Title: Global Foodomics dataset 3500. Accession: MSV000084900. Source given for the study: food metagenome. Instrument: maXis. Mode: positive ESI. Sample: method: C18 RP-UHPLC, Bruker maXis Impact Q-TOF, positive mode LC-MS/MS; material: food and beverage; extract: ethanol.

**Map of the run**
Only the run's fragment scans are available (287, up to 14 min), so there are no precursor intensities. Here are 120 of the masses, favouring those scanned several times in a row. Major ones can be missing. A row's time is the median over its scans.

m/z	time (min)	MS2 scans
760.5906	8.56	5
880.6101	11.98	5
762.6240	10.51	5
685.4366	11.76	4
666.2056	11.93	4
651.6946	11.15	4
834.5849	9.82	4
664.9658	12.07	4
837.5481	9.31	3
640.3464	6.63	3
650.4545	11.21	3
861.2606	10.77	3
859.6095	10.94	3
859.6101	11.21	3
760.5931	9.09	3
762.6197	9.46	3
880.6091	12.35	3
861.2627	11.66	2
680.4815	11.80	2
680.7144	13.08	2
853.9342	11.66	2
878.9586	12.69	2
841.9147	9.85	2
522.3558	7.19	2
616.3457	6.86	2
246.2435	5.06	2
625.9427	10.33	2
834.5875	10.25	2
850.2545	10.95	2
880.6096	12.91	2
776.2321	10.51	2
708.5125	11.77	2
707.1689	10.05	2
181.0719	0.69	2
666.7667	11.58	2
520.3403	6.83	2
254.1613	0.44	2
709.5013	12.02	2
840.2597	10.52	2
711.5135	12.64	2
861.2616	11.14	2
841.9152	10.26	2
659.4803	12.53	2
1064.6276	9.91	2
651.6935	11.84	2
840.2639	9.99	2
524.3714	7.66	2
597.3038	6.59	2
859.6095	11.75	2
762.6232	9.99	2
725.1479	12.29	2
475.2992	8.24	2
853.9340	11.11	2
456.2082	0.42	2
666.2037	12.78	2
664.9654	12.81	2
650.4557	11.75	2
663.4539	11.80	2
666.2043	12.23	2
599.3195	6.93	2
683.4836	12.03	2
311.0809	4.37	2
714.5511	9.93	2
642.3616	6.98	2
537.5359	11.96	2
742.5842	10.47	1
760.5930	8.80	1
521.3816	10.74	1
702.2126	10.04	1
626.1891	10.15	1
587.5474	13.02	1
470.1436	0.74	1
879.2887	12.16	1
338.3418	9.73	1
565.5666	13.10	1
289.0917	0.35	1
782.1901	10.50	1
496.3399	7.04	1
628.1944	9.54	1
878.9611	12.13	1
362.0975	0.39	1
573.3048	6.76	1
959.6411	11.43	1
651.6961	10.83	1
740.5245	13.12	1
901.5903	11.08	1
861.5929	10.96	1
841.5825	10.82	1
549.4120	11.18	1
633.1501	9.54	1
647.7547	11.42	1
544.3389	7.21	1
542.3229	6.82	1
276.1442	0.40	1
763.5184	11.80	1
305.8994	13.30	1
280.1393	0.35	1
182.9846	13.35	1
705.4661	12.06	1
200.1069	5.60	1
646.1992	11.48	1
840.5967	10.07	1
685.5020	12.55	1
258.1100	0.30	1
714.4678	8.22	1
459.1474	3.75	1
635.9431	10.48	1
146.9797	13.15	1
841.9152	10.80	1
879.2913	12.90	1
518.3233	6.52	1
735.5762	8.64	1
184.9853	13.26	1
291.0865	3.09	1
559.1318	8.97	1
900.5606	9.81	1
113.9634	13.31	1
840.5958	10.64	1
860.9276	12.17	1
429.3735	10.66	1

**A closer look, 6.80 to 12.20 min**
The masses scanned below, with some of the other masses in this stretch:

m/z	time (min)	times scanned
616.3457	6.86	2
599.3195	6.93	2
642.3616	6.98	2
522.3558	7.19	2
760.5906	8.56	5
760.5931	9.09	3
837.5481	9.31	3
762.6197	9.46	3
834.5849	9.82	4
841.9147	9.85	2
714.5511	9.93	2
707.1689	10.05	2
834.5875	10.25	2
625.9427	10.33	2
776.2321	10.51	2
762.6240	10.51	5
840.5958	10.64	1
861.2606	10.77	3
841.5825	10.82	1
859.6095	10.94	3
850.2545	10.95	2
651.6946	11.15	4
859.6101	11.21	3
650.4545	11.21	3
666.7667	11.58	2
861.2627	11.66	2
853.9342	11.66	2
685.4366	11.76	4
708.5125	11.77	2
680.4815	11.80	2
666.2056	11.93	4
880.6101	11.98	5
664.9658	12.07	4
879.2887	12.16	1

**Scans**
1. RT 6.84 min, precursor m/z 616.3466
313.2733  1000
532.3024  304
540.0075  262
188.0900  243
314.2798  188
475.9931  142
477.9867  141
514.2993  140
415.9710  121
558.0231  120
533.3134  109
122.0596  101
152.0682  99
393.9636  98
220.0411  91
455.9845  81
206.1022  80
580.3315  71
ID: Ion C27H55NO12P+, likely [M+H]+ of C27H54NO12P; structure open. Confidence 0.84. Likely class: Glycerophospholipids. This scan alone may not settle the call.
Assigned peaks:
  122.0596 C7H8NO+
  206.1022 C8H16NO5+
  313.2733 C19H37O3+
  514.2993 C26H44NO9+
  532.3024 C26H47NO8P+
Ranked candidates for C27H54NO12P [M+H]+:
  CCCCCCCCCCCCCCCC(=O)OCC(O)COP(=O)(O)OCCNCC1(O)OCC(O)C(O)C1O: 0.18
  CCCCCCCCCCCCCCCC(=O)OC(CO)COP(=O)(O)OCCNCC1(O)OCC(O)C(O)C1O: 0.08
  not listed: 0.74

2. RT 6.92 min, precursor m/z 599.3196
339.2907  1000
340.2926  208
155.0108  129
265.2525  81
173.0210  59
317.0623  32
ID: Ion formula C27H52O12P+; adduct and structure open. This scan alone may not settle the call.

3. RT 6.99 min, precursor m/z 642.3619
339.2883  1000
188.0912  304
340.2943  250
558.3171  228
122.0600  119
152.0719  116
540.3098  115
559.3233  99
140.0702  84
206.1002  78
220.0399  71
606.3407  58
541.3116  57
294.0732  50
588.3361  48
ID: By mass alone: 140.0702 C7H10NO2+, 122.0600 C7H8NO+. No confident formula. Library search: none.

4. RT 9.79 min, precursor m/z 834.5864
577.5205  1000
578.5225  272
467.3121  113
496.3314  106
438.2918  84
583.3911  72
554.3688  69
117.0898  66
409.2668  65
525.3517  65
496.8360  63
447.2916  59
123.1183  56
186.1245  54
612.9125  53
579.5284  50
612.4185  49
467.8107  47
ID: Tentative composition C44H85NO11P+. Confidence 0.75.
Assigned peaks:
  467.3121 C23H48O7P+
  496.3314 C28H49O5P+•
  554.3688 C30H52NO8+
  577.5205 C37H69O4+

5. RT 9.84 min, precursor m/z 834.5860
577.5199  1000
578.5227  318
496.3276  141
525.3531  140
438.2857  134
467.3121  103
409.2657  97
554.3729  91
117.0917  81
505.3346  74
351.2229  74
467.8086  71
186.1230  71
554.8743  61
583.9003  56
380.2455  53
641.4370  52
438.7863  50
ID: Ion C44H85NO11P+, likely [M+H]+ of C44H84NO11P; structure open. Confidence 0.73.
Assigned peaks:
  117.0917 C6H13O2+
  438.2857 C24H40NO6+
  467.3121 C23H48O7P+
  496.3276 C27H46NO7+
  525.3531 C26H54O8P+
  577.5199 C37H69O4+
  641.4370 C32H66O10P+
Ranked candidates for C44H84NO11P [M+H]+:
  CCCCCCCCC=CCCCCCCCC(=O)OCC(COP(=O)(O)OCCNC(=O)COCCOC)OC(=O)CCCCCCCCCCCCCCC: 0.13
  CCCCCCCCC=CCCCCCCCC(=O)OC(COC(=O)CCCCCCCCCCCCCCC)COP(=O)(O)OCCNC(=O)OC(C)(C)CO (in silico): 0.07
  not listed: 0.80

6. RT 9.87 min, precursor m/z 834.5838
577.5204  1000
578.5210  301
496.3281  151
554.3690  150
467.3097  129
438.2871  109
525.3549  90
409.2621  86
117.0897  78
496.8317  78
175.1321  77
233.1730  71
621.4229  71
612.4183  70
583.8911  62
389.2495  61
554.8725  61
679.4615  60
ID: Ion C44H85NO11P+, likely [M+H]+ of C44H84NO11P; structure open. Confidence 0.74.
Assigned peaks:
  175.1321 C9H19O3+
  438.2871 C25H43O4P+•
  496.3281 C27H46NO7+
  525.3549 C26H54O8P+
  554.3690 C30H52NO8+
  577.5204 C37H69O4+
Ranked candidates for C44H84NO11P [M+H]+:
  CCCCCCCCC=CCCCCCCCC(=O)OCC(COP(=O)(O)OCCNC(=O)COCCOC)OC(=O)CCCCCCCCCCCCCCC: 0.13
  CCCCCCCCC=CCCCCCCCC(=O)OC(COC(=O)CCCCCCCCCCCCCCC)COP(=O)(O)OCCNC(=O)OC(C)(C)CO (in silico): 0.07
  not listed: 0.80

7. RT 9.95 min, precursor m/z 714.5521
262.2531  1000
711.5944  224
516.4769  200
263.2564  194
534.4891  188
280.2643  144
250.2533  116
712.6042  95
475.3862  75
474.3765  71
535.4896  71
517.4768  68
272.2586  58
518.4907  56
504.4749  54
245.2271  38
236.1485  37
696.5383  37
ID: A weak lead: HexCer 34:2;O3, C40H75NO9, [M+H]+. Confidence 0.52.
Assigned peaks:
  250.2533 C17H32N+
  262.2531 C18H32N+
  272.2586 C16H34NO2+
  474.3765 C26H52NO6+
  504.4749 C33H62NO2+
  516.4769 C34H62NO2+
  517.4768 C38H61+
  518.4907 C34H64NO2+
  534.4891 C34H64NO3+

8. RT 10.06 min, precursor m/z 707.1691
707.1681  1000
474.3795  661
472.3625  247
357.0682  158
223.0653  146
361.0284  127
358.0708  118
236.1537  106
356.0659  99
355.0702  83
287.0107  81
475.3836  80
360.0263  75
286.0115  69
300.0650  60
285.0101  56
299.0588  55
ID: Likely siloxane background ion. This scan alone may not settle the call. Confidence 0.93.

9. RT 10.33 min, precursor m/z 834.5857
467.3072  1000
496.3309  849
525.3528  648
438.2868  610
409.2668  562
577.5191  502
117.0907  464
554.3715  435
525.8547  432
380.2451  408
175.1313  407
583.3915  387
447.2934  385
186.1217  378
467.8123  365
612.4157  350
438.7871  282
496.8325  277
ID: By mass alone: 117.0907 C6H13O2+. No confident formula. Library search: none.

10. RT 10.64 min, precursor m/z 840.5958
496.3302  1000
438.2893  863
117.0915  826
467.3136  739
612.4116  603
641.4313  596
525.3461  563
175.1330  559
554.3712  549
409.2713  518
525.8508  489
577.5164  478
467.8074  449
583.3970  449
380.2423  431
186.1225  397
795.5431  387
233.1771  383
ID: By mass alone: 117.0915 C6H13O2+. No confident formula. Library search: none.

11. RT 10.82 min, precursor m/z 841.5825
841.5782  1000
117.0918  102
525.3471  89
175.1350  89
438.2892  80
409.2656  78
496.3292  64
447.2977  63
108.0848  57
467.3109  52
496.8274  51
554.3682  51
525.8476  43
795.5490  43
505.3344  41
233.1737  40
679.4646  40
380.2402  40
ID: No confident formula. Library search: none.

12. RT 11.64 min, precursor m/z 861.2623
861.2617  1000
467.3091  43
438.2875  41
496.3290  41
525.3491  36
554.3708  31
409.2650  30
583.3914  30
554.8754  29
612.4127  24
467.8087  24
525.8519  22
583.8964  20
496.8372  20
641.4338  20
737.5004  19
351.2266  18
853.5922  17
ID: No confident formula. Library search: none.

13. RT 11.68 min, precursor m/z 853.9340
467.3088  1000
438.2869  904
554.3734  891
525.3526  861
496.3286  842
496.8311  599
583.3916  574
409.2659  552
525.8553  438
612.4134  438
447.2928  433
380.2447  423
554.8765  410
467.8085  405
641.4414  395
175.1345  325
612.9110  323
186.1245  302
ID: No confident formula. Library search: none.

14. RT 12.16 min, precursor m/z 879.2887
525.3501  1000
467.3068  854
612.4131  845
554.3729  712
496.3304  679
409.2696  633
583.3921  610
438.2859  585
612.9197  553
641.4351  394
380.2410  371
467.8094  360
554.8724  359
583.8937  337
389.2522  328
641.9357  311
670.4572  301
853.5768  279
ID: No confident formula. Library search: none.

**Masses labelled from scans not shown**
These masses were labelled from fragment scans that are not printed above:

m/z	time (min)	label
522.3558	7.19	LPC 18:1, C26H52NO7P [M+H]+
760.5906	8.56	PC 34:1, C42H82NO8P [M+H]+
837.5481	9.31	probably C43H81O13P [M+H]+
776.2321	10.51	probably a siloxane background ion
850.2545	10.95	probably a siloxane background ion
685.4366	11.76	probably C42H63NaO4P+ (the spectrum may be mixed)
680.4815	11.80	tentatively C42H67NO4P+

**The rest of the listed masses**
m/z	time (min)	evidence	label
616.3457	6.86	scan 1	probably C27H54NO12P [M+H]+
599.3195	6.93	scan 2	probably C27H52O12P+
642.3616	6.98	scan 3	unknown
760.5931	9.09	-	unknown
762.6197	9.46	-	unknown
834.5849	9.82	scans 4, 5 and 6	probably C44H84NO11P [M+H]+
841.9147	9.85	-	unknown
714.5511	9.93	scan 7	tentatively HexCer 34:2;O3, C40H75NO9 [M+H]+
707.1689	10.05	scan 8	probably a siloxane background ion
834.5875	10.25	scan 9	unknown
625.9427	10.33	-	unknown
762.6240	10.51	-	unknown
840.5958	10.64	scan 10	unknown
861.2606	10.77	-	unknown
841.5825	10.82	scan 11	unknown
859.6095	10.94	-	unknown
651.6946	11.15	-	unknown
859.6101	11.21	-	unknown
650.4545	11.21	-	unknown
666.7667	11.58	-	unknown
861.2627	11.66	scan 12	unknown
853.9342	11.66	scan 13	unknown
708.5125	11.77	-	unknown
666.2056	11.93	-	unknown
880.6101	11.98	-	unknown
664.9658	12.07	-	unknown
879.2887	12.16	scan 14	unknown